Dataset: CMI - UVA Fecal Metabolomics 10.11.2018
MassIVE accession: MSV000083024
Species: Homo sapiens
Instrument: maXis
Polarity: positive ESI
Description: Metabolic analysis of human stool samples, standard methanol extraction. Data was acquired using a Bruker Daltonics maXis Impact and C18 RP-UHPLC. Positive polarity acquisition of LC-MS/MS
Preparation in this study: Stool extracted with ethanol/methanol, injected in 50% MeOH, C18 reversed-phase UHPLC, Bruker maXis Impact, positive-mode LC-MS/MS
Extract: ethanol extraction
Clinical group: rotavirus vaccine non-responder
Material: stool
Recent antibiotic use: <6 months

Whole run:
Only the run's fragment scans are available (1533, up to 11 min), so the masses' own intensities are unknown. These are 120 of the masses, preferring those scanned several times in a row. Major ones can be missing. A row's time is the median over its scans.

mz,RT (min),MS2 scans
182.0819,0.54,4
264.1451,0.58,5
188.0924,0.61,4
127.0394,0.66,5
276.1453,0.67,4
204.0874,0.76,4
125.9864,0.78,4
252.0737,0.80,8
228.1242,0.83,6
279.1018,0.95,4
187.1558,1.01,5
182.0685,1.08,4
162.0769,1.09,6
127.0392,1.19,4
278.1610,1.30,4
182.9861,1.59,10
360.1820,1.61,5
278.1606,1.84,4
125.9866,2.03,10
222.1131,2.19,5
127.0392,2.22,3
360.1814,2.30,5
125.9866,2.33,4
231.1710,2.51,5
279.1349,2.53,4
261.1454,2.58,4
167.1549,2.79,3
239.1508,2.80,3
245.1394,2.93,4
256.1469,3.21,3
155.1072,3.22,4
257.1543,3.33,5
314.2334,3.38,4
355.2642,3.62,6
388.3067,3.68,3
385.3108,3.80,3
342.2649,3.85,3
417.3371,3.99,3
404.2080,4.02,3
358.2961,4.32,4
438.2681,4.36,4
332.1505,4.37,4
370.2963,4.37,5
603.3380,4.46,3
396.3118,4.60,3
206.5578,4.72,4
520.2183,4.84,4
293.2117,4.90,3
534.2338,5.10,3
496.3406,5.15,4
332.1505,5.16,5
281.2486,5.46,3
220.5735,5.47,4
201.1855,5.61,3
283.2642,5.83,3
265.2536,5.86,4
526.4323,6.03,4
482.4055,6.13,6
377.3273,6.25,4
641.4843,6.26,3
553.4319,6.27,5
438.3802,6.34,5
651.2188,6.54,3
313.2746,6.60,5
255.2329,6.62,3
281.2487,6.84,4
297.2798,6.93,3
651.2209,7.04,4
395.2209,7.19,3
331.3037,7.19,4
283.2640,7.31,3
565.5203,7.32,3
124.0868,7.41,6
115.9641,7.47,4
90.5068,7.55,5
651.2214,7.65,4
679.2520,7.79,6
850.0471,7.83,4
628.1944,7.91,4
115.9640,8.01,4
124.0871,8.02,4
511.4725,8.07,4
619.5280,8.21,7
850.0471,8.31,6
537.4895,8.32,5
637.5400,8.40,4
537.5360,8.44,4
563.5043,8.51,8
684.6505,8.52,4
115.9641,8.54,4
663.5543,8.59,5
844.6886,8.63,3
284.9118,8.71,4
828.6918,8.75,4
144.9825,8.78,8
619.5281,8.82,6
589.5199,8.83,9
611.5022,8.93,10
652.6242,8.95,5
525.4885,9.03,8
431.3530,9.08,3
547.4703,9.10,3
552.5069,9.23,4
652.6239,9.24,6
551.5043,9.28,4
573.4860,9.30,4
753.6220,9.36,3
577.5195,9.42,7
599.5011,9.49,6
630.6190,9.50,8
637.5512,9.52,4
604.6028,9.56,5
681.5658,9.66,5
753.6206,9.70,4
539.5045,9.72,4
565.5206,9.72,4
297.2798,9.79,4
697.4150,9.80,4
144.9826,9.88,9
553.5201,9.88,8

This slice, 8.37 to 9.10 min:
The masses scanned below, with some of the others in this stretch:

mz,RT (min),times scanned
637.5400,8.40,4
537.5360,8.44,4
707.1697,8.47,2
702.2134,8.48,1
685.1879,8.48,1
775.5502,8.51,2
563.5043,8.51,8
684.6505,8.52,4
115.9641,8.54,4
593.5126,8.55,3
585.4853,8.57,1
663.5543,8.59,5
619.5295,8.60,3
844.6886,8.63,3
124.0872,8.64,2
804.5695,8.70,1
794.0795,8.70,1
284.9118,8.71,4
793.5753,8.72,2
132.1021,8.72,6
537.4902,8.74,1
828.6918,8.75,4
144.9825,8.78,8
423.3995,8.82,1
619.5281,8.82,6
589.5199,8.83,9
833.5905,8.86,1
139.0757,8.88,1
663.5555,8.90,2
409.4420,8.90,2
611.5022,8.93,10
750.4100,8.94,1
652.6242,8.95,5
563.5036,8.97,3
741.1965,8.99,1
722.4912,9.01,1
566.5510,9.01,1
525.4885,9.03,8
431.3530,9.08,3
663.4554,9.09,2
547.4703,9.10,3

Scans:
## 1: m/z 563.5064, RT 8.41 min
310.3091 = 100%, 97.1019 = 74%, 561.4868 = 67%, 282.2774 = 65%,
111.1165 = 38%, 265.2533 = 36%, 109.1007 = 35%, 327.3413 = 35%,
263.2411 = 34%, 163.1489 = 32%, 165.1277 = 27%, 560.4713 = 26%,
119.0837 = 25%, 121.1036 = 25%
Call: Best ion formula, uncertain: C36H67O4+. This scan alone may not settle the call.

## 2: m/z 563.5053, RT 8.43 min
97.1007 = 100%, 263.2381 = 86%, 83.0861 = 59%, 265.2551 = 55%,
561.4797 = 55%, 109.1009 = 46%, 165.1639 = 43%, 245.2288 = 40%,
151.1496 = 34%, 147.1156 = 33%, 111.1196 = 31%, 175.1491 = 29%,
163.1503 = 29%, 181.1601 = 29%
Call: Best ion formula, uncertain: C36H67O4+. This scan alone may not settle the call.

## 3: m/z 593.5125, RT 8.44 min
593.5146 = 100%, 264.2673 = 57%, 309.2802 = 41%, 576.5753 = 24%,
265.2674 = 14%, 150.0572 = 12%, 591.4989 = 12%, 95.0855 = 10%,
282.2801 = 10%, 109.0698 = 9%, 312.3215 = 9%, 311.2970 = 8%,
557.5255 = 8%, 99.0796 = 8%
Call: By mass alone: 95.0855 C7H11+. No formula scored well. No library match.

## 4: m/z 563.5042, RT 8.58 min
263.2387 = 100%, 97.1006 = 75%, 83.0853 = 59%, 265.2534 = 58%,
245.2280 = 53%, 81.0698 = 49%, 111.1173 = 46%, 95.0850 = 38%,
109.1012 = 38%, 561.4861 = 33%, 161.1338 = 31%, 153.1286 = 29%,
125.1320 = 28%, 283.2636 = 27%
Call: Composition C36H67O4+; not identified further. (p = 1.00). Likely class: Fatty Acyls.
Fragment ions: 81.0698 C6H9+; 83.0853 C6H11+; 95.0850 C7H11+; 97.1006 C7H13+; 109.1012 C8H13+; 111.1173 C8H15+; 125.1320 C9H17+; 153.1286 C10H17O+; 245.2280 C18H29+; 263.2387 C18H31O+; 265.2534 C18H33O+; 283.2636 C18H35O2+

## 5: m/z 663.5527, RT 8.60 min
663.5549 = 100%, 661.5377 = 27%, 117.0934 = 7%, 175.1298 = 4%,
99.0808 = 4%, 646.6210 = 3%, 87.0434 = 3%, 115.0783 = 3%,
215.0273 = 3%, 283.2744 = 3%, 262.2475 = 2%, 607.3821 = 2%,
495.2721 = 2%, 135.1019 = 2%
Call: By mass alone: 135.1019 C6H15O3+, 99.0808 C6H11O+, 87.0434 C4H7O2+. No formula scored well. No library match.

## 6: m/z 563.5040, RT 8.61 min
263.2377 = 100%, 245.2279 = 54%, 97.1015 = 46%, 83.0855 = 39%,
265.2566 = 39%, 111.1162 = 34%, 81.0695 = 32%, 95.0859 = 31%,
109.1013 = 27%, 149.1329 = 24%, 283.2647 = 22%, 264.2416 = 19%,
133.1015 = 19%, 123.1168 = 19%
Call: Composition C36H67O4+; not identified further. (p = 1.00).
Fragment ions: 81.0695 C6H9+; 83.0855 C6H11+; 95.0859 C7H11+; 97.1015 C7H13+; 109.1013 C8H13+; 111.1162 C8H15+; 123.1168 C9H15+; 133.1015 C10H13+; 149.1329 C11H17+; 245.2279 C18H29+; 263.2377 C18H31O+; 283.2647 C18H35O2+

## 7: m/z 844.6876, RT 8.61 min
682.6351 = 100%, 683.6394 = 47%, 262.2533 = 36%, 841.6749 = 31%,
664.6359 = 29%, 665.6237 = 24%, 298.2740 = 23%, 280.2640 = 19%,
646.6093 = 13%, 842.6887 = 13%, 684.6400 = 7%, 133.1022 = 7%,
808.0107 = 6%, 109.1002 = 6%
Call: C48H94NO10+; most likely C48H93NO10 as [M+H]+. No structure assigned. (p = 0.91).
Fragment ions: 133.1022 C10H13+; 262.2533 C18H32N+; 280.2640 C18H34NO+; 298.2740 C18H36NO2+; 665.6237 C46H81O2+; 682.6351 C42H84NO5+

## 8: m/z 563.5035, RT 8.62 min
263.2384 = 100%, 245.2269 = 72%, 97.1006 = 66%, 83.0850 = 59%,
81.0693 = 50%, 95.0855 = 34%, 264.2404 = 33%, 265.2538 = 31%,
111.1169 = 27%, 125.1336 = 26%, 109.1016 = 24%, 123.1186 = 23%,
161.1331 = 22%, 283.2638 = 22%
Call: Composition C36H67O4+; not identified further. (p = 1.00). Likely class: Fatty Acyls.
Fragment ions: 81.0693 C6H9+; 83.0850 C6H11+; 95.0855 C7H11+; 97.1006 C7H13+; 109.1016 C8H13+; 111.1169 C8H15+; 125.1336 C9H17+; 161.1331 C12H17+; 245.2269 C18H29+; 263.2384 C18H31O+; 265.2538 C18H33O+; 283.2638 C18H35O2+

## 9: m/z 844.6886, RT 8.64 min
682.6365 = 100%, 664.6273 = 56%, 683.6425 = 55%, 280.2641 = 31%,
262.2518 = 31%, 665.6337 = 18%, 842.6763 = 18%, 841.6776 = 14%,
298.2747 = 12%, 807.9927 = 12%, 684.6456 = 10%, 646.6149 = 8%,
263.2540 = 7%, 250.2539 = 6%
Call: C48H94NO10+; most likely C48H93NO10 as [M+H]+. No structure assigned. (p = 0.94). Likely class: Sphingolipids.
Fragment ions: 250.2539 C17H32N+; 280.2641 C18H34NO+; 298.2747 C18H36NO2+; 646.6149 C42H80NO3+; 664.6273 C42H82NO4+; 682.6365 C42H84NO5+

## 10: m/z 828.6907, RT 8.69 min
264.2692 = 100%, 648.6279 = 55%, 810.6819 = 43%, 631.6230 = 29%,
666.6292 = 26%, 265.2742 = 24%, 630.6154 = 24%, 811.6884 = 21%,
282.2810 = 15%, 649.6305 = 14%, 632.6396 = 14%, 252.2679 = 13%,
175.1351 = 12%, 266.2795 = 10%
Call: C48H94NO9+; most likely C48H93NO9 as [M+H]+. No structure assigned. (p = 0.94).
Fragment ions: 175.1351 C12H17N+•; 252.2679 C17H34N+; 264.2692 C18H34N+; 282.2810 C18H36NO+; 648.6279 C42H82NO3+; 666.6292 C46H82O2+•; 810.6819 C48H92NO8+ (loss of H2O)
Chance of each structure for C48H93NO9 [M+H]+: CCCCCCCCCCCCCC=CC(O)C(COC1OC(CO)C(O)C(O)C1O)NC(=O)OCCCCCCCCCCCCCCCCCCCCCCC, p=0.07; something else, p=0.93

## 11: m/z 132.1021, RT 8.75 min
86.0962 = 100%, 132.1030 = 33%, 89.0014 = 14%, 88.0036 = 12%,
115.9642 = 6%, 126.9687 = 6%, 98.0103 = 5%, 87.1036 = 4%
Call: C6H14NO2+; most likely C6H13NO2 as [M+H]+. No structure assigned. (p = 0.98).
Fragment ions: 86.0962 C5H12N+ (loss of CH2O2); 132.1030 precursor
Chance of each structure for C6H13NO2 [M+H]+: Leucine, CC(C)CC(N)C(=O)O, p=0.13; Isoleucine, CCC(C)C(N)C(=O)O, p=0.06; Norleucine, CCCCC(N)C(=O)O, p=0.04; something else, p=0.77

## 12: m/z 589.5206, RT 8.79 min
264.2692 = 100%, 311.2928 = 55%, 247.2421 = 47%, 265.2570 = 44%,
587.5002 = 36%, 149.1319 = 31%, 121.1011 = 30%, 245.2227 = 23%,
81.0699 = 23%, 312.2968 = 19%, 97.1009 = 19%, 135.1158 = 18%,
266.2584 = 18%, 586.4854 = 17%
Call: Composition C38H69O4+; not identified further. This scan alone may not settle the call.

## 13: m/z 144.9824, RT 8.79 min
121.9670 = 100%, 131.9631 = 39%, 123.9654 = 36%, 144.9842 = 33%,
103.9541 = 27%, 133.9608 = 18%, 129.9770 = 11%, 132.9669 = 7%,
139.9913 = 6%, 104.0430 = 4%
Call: Likely inorganic or metal-containing ion. (p = 0.80)

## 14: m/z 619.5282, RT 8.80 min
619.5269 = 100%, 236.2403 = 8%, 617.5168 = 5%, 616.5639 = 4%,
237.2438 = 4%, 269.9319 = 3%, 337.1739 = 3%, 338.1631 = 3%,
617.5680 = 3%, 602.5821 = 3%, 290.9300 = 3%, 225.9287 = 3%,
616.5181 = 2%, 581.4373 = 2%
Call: Best ion formula, uncertain: C37H72NaO5+. Another ion of the same compound would help confirm this.

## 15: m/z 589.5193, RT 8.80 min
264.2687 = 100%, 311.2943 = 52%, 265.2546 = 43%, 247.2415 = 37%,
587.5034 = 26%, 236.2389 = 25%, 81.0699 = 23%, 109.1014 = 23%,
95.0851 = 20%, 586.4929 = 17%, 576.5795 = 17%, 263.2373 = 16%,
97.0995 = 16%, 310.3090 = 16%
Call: Best ion formula, uncertain: C38H69O4+.

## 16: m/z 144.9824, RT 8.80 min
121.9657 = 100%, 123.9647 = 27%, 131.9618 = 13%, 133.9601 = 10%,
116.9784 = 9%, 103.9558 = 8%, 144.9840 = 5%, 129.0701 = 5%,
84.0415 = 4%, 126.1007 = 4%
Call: Likely inorganic or metal-containing ion. (p = 0.80)

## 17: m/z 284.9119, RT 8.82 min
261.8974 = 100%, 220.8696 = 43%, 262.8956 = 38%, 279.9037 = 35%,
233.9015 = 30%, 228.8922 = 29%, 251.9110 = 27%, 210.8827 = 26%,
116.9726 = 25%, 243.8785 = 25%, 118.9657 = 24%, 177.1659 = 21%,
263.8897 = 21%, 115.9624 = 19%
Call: Likely inorganic or metal-containing ion. (p = 0.65)

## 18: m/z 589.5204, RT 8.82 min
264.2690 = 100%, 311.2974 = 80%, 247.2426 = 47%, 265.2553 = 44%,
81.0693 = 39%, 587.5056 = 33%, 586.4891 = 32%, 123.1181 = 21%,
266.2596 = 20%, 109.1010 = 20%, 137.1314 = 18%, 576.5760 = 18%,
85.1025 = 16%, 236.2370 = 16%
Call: Best ion formula, uncertain: C38H69O4+.

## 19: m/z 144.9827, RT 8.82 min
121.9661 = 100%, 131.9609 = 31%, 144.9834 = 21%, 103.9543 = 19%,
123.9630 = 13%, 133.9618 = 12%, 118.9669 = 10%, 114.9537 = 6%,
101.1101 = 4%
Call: Likely inorganic or metal-containing ion. (p = 0.80)

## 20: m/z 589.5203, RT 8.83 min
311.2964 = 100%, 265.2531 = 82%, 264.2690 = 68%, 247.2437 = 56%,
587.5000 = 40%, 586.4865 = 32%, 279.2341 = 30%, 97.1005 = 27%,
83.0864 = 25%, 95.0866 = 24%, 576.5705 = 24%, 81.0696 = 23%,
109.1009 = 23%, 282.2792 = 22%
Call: Composition C38H69O4+; not identified further. This scan alone may not settle the call. (p = 0.92).
Fragment ions: 81.0696 C6H9+; 83.0864 C6H11+; 95.0866 C7H11+; 97.1005 C7H13+; 109.1009 C8H13+; 247.2437 C18H31+; 265.2531 C18H33O+; 311.2964 C20H39O2+

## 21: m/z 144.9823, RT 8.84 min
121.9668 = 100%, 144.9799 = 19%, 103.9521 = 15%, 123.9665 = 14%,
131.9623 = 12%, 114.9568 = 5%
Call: Likely inorganic or metal-containing ion. (p = 0.80)

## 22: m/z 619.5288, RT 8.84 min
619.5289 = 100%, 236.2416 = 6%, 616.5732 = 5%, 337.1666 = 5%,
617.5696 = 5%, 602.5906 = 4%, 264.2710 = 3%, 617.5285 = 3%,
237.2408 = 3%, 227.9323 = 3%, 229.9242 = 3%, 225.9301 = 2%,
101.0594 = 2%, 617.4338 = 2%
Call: Best ion formula, uncertain: C37H72NaO5+. Another ion of the same compound would help confirm this.

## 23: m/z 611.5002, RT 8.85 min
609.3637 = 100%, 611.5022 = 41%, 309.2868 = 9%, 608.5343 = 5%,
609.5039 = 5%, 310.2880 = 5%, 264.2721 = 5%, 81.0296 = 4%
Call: Best ion formula, uncertain: C38H68NaO4+. Another ion of the same compound would help confirm this. Much of the strong signal is not assigned to this ion.

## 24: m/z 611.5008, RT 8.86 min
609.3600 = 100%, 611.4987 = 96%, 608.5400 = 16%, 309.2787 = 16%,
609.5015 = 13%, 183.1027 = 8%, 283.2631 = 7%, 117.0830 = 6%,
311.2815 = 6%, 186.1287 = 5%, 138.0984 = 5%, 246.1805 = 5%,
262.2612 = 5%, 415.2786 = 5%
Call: Best ion formula, uncertain: C38H68NaO4+. Another ion of the same compound would help confirm this.

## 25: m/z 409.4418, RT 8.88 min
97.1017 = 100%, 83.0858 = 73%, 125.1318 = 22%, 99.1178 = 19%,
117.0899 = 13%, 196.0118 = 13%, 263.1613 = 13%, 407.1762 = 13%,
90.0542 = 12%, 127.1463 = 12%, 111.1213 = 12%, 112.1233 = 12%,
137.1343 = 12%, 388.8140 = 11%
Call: By mass alone: 99.1178 C7H15+, 97.1017 C7H13+, 83.0858 C6H11+. No formula scored well. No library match.

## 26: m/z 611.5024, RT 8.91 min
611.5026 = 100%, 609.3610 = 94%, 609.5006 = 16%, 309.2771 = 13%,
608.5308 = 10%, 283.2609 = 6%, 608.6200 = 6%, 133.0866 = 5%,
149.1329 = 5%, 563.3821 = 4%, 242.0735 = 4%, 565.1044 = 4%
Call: Best ion formula, uncertain: C40H67O4+. This scan alone may not settle the call.

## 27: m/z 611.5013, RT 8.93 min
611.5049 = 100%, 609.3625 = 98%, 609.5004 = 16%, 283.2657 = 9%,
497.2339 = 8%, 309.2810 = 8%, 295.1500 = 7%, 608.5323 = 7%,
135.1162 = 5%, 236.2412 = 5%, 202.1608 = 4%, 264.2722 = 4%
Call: Best ion formula, uncertain: C40H67O4+. This scan alone may not settle the call.

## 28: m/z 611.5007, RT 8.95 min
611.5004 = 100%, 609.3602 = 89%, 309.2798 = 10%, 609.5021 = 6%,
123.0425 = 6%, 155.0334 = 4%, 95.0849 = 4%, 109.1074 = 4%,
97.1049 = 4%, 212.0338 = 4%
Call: Best ion formula, uncertain: C38H68NaO4+. Another ion of the same compound would help confirm this.

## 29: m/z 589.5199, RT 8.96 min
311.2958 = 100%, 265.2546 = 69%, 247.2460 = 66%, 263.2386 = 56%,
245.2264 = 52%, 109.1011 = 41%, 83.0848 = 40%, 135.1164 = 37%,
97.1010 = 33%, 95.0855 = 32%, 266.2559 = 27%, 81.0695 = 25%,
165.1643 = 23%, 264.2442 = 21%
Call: Composition C38H69O4+; not identified further. (p = 0.92).
Fragment ions: 81.0695 C6H9+; 83.0848 C6H11+; 95.0855 C7H11+; 97.1010 C7H13+; 109.1011 C8H13+; 135.1164 C10H15+; 165.1643 C12H21+; 245.2264 C18H29+; 263.2386 C18H31O+; 311.2958 C20H39O2+

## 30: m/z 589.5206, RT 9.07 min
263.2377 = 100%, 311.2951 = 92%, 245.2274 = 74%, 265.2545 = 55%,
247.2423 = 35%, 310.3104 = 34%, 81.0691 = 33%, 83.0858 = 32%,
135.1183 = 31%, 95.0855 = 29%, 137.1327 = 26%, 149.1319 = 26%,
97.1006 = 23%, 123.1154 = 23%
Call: Composition C38H69O4+; not identified further. (p = 0.92).
Fragment ions: 81.0691 C6H9+; 83.0858 C6H11+; 95.0855 C7H11+; 97.1006 C7H13+; 137.1327 C10H17+; 149.1319 C11H17+; 245.2274 C18H29+; 247.2423 C18H31+; 263.2377 C18H31O+; 311.2951 C20H39O2+

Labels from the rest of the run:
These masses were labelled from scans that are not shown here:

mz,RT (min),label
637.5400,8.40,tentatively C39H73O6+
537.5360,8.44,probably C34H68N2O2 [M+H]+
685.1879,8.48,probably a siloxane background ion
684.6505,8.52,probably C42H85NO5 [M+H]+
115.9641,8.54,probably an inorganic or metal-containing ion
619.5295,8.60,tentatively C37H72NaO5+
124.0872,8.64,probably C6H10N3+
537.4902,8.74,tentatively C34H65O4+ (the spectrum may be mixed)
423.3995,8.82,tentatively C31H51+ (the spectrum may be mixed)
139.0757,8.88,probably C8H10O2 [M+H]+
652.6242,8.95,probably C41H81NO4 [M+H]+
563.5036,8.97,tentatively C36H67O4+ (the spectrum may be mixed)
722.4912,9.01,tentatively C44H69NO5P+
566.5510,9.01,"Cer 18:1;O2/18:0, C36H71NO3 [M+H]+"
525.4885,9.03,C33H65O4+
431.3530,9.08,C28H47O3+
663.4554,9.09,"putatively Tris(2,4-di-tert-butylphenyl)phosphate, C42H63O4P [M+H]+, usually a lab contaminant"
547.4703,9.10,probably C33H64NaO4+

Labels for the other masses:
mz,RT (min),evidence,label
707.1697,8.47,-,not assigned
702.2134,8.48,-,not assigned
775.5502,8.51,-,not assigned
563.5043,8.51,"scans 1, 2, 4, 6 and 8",tentatively C36H67O4+
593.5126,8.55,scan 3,not assigned
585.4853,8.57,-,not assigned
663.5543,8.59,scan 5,not assigned
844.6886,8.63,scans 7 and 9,probably C48H93NO10 [M+H]+
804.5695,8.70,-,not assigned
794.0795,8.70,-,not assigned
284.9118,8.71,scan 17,probably an inorganic or metal-containing ion
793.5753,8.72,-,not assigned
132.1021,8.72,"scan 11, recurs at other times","probably C6H13NO2 [M+H]+ (perhaps background, or a peak's tail)"
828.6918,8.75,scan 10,probably C48H93NO9 [M+H]+
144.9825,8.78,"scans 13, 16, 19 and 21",probably an inorganic or metal-containing ion
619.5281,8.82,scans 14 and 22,tentatively C37H72NaO5+
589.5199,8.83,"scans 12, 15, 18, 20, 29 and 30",probably C38H69O4+
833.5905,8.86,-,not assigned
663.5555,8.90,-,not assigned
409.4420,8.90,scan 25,not assigned
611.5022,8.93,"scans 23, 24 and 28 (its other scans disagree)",tentatively C38H68NaO4+ (the spectrum may be mixed)
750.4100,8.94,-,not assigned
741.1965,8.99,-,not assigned